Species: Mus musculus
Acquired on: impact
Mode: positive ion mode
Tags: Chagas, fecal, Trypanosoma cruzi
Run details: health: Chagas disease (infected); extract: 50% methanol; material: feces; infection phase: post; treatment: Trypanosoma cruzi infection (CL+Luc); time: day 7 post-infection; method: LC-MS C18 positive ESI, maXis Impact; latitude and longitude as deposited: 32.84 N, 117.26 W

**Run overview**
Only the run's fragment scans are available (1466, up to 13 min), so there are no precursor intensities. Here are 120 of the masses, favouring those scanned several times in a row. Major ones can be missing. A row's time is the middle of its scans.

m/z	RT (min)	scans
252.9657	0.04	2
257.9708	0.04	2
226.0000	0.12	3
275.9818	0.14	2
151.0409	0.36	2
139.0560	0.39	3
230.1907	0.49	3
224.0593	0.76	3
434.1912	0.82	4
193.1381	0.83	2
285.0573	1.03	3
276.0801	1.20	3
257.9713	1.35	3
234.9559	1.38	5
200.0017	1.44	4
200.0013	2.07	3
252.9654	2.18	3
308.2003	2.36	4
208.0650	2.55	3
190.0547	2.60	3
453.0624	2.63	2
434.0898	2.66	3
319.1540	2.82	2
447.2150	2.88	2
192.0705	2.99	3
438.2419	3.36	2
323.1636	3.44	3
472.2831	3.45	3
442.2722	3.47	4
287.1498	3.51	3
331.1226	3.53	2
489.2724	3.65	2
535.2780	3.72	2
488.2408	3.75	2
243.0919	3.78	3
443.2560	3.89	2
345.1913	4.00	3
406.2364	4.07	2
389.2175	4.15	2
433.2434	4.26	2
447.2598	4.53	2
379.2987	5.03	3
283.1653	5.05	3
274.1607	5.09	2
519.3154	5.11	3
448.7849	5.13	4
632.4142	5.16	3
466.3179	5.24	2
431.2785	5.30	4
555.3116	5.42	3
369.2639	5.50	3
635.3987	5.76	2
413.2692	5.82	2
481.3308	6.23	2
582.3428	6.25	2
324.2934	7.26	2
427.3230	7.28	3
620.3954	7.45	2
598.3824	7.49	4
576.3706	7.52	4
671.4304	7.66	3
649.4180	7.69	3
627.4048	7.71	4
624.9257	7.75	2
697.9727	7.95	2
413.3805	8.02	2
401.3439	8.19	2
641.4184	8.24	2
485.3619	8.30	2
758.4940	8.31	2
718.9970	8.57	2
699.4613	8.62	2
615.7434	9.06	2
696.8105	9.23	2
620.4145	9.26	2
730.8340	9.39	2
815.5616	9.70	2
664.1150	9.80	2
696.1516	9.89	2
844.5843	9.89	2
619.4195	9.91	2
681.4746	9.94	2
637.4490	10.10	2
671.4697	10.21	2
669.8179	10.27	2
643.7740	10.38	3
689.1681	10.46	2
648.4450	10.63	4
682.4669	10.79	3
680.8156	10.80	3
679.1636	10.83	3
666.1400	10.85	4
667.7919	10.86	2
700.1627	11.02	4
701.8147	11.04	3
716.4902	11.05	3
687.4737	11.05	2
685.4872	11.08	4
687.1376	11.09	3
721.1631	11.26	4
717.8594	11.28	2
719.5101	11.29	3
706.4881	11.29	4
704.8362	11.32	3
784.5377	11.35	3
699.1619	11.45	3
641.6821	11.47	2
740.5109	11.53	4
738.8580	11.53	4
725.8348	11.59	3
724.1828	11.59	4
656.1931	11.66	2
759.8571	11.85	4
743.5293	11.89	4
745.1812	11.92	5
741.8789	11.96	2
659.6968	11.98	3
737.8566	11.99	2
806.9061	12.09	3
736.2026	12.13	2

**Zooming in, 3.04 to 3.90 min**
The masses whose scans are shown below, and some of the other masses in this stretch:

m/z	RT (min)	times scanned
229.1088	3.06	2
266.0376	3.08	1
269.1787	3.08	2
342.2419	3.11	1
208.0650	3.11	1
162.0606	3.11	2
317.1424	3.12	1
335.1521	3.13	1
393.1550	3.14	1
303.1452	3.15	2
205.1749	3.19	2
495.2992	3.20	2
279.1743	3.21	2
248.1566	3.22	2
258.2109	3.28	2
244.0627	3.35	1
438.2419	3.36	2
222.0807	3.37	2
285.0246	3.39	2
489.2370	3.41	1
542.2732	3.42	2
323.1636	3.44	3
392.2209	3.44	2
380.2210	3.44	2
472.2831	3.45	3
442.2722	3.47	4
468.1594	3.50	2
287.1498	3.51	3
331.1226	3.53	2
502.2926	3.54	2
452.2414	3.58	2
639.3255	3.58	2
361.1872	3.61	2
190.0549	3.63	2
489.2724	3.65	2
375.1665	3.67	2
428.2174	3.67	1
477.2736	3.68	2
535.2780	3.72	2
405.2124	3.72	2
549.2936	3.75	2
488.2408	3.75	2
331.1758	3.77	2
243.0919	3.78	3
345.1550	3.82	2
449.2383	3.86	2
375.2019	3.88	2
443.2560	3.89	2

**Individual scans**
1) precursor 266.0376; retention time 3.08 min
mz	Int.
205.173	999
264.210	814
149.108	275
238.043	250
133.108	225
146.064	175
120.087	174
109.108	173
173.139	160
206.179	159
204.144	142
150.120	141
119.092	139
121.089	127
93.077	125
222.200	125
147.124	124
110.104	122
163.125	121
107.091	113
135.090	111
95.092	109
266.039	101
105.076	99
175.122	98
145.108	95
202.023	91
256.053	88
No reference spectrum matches. No confident formula. Precursor loses CO to 238.043.

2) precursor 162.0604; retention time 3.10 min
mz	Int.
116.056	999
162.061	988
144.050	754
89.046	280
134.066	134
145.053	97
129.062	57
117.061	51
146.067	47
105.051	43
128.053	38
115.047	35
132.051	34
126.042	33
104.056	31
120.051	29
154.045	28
Best ion formula, uncertain: C6H12NO2S+. This scan alone may not settle the call.

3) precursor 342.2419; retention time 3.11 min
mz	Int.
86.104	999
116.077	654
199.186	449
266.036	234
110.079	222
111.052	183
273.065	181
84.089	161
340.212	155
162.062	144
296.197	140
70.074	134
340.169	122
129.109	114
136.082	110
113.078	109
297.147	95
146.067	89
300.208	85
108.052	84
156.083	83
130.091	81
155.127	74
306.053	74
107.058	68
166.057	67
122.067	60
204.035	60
Best ion formula, uncertain: C17H32N3O4+. Much of the strong signal is not assigned to this ion.

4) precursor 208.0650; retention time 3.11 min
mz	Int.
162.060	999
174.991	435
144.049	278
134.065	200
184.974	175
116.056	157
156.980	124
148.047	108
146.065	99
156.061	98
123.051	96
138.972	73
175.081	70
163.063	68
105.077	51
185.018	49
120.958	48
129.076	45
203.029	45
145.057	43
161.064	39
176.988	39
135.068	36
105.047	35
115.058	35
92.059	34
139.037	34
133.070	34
Probably not a sample metabolite as such: calcium adduct ion, CaC7H15NO2Na+.

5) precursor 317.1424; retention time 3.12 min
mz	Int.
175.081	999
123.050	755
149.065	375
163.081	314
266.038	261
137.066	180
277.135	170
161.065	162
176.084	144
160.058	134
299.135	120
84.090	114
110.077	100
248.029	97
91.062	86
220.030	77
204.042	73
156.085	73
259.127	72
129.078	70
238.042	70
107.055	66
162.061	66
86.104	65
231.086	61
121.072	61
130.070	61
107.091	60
Best ion formula, uncertain: C18H21O5+. This scan alone may not settle the call. Much of the strong signal is not assigned to this ion.

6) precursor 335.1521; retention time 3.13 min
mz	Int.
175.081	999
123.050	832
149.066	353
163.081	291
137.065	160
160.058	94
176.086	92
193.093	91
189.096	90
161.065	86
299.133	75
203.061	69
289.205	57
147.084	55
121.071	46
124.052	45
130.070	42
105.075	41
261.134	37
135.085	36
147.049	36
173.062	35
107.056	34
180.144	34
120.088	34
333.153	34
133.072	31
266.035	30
C18H23O6+; most likely C18H22O6 as [M+H]+. No structure assigned. Much of the strong signal is not assigned to this ion.

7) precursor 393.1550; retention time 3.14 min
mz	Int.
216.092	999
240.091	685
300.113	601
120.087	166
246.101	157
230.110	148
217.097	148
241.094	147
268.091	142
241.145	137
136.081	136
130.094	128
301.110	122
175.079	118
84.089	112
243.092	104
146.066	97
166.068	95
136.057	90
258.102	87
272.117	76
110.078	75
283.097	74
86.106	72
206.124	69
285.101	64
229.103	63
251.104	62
Tentatively COC(=O)NC(C(=O)OC)C(O)Cc1c(C)nc2n(C)c3nc[nH]c3c(=O)n12 (C16H20N6O6, [M+H]+). This scan alone may not settle the call.
Possible structures for C16H20N6O6 [M+H]+ (probability):
- COC(=O)NC(C(=O)OC)C(O)Cc1c(C)nc2n(C)c3nc[nH]c3c(=O)n12, p=0.58
- not listed, p=0.42
Annotated peaks:
- 300.113 C14H14N5O3+ (loss of C2H7NO3)
- 285.101 C14H13N4O3+
- 206.124 C6H16N5O3+

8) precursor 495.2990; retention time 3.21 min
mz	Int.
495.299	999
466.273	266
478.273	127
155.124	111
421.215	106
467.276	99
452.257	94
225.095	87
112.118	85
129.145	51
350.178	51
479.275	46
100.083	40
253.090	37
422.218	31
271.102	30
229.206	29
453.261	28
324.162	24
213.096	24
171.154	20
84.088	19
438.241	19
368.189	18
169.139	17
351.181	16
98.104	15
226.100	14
C28H39N4O4+; most likely C28H38N4O4 as [M+H]+. No structure assigned. Class: Macrolactams.
Possible structures for C28H38N4O4 [M+H]+ (probability):
- O=C1CC2NCCCNCCCCN(CCCN1)C(=O)CCc1ccc(O)c(c1)Oc1ccc2cc1 (in silico), p=0.17
- not listed, p=0.83
Annotated peaks:
- 495.299 C28H39N4O4+ precursor
- 478.273 C28H36N3O4+ (loss of NH3)
- 466.273 C27H36N3O4+ (loss of CH3N)
- 452.257 C26H34N3O4+ (loss of C2H5N)
- 438.241 C25H32N3O4+ (loss of C3H7N)
- 421.215 C25H29N2O4+ (loss of C3H10N2)
- 368.189 C22H26NO4+
- 350.178 C22H24NO3+
- 324.162 C20H22NO3+

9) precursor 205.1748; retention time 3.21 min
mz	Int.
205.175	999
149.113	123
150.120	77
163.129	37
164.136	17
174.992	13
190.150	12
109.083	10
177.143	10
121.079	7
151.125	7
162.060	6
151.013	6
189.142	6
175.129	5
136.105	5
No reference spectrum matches. No confident formula. Precursor loses C3H6 to 163.129, C4H8 to 149.113.

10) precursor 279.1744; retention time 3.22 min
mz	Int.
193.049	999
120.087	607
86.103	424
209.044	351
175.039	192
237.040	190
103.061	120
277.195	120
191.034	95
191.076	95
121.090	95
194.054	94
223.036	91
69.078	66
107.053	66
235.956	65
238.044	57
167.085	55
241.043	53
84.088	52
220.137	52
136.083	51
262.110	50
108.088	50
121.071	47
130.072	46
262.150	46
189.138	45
Best ion formula, uncertain: C15H23N2O3+. This scan alone may not settle the call. Much of the strong signal is not assigned to this ion.

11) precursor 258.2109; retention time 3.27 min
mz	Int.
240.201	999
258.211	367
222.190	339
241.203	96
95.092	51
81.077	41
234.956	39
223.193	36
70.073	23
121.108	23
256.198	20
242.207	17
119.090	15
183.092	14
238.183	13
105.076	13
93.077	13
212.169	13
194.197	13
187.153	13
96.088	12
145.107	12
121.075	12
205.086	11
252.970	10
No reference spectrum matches. No confident formula. Precursor loses H2O to 240.201, 2 H2O to 222.190.

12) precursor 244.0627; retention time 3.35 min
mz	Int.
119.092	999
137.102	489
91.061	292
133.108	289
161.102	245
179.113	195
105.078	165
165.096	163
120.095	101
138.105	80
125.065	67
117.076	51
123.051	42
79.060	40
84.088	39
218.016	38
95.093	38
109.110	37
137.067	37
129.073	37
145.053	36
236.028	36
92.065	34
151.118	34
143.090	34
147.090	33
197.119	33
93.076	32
Best ion formula, uncertain: C8H15NNaO4S+. Another ion of the same compound would help confirm this. Much of the strong signal is not assigned to this ion.

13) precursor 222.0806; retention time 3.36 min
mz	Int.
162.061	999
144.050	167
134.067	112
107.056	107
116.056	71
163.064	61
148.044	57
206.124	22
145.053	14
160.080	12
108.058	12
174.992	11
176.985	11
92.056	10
C8H16NO4S+; most likely C8H15NO4S as [M+H]+. No structure assigned.
Annotated peaks:
- 162.061 C6H12NO2S+ (loss of C2H4O2)
- 148.044 C5H10NO2S+ (loss of C3H6O2)
- 144.050 C6H10NOS+ (loss of C2H6O3)

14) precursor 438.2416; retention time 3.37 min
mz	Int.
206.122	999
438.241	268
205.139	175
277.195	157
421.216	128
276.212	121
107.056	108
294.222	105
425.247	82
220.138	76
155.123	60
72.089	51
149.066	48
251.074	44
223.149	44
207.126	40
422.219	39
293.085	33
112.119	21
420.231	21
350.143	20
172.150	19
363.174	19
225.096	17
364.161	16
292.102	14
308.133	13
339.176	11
Ion formula C25H32N3O4+; adduct and structure open. This scan alone may not settle the call. Much of the strong signal is not assigned to this ion.

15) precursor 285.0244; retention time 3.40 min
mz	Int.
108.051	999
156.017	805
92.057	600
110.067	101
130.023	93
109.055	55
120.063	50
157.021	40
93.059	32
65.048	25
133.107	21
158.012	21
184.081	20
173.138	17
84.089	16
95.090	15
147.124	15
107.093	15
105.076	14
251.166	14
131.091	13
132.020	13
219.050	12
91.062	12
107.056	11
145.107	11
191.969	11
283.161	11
Best ion formula, uncertain: C10H10ClN4O2S+. This scan alone may not settle the call. Much of the strong signal is not assigned to this ion.

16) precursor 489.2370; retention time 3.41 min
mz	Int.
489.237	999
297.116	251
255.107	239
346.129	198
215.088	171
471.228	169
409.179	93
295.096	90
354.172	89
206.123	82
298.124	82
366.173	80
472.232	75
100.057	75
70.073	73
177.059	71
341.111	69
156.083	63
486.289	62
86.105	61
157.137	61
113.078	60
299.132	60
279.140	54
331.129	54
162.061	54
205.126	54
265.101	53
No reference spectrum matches. No confident formula. Precursor loses H2O to 471.228.

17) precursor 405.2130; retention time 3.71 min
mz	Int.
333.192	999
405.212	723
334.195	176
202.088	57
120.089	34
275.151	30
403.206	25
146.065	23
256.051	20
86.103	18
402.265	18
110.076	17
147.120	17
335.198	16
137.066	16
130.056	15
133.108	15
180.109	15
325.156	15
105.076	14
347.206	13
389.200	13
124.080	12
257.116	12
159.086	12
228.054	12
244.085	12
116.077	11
C17H34NaO9+; most likely C17H34O9 as [M+Na]+. No structure assigned.
Possible structures for C17H34O9 [M+Na]+ (probability):
- CCOCCOCCOCCOCCOCCOCCOCCC(=O)O, p=0.24
- not listed, p=0.76

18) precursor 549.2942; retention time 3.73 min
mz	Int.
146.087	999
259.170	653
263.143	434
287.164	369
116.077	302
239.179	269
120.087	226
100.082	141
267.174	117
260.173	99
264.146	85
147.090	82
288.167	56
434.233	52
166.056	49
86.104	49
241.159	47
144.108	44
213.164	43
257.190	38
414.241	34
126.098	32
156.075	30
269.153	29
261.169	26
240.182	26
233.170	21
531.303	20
Best ion formula, uncertain: C27H41N4O8+.
Annotated peaks:
- 434.233 C22H32N3O6+
- 259.170 C17H23O2+
- 239.179 C18H23+
- 213.164 C16H21+

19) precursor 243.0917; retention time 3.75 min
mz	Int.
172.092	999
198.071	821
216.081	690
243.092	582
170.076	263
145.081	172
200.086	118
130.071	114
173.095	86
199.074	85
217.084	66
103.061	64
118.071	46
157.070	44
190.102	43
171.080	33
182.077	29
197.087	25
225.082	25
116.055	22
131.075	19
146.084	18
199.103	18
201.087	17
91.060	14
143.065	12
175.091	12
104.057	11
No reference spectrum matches. Formula candidates: C9H15N4O2S+, score 0.74. The first would be C9H14N4O2S as [M+H]+. Assuming C9H15N4O2S+: fragments: 216.081 C8H14N3O2S+, 200.086 C8H14N3OS+, 198.071 C8H12N3OS+, 172.092 C7H14N3S+, 170.076 C7H12N3S+, 145.081 C6H13N2S+. Precursor loses HCN to 216.081, HNCO to 200.086, CH3NO to 198.071.

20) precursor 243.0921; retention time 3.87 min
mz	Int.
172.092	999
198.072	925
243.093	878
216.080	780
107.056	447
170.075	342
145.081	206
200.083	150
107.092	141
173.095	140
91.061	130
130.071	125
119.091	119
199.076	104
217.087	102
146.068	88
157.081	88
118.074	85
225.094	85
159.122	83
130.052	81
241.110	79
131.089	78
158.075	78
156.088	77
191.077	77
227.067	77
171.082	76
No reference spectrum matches. Formula candidates: C9H15N4O2S+, score 0.29. Precursor loses HCN to 216.080, CH3NO to 198.072.

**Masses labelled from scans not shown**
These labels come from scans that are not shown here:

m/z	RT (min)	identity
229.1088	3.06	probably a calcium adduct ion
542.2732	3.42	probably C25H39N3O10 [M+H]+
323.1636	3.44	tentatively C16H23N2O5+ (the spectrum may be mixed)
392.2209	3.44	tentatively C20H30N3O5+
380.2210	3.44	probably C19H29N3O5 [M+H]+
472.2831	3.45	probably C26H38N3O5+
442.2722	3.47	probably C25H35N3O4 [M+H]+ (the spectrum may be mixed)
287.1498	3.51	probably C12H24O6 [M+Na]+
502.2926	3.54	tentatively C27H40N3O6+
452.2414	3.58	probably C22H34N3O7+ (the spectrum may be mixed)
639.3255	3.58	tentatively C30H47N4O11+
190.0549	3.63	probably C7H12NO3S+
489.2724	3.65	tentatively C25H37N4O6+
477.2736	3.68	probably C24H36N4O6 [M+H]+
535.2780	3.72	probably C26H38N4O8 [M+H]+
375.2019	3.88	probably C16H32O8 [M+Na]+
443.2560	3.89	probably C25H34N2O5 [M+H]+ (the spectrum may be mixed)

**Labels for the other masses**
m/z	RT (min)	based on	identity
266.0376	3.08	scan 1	unassigned
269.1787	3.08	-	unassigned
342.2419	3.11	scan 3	tentatively C17H32N3O4+ (the spectrum may be mixed)
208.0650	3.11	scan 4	probably a calcium adduct ion
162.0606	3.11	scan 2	tentatively C6H12NO2S+
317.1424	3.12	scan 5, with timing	probably [M+H-H2O]+ of the molecule that gives 335.1521 (C18H22O6)
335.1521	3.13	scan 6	probably C18H22O6 [M+H]+ (the spectrum may be mixed)
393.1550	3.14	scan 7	tentatively COC(=O)NC(C(=O)OC)C(O)Cc1c(C)nc2n(C)c3nc[nH]c3c(=O)n12, C16H20N6O6 [M+H]+
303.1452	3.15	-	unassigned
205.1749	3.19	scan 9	unassigned
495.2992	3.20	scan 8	probably C28H38N4O4 [M+H]+
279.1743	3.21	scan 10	tentatively C15H23N2O3+ (the spectrum may be mixed)
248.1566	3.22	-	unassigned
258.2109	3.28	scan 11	unassigned
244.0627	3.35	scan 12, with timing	probably [M+Na]+ of the molecule that gives 222.0807 (C8H15NO4S)
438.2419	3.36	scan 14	probably C25H32N3O4+ (the spectrum may be mixed)
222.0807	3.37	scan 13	probably C8H15NO4S [M+H]+
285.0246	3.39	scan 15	tentatively C10H10ClN4O2S+ (the spectrum may be mixed)
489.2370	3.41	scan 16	unassigned
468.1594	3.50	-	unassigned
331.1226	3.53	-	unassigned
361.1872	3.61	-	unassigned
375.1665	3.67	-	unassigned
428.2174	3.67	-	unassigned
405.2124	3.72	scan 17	probably C17H34O9 [M+Na]+
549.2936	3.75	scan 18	tentatively C27H41N4O8+
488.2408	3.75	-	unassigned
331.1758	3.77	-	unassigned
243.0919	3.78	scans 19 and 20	unassigned
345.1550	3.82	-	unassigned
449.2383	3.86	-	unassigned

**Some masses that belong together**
- At 3.13 min, 2 masses probably come from one molecule, C18H22O6: 335.1521 [M+H]+ and 317.1424 [M+H-H2O]+.
- At 3.37 min, 2 masses probably come from one molecule, C8H15NO4S: 222.0807 [M+H]+ and 244.0627 [M+Na]+.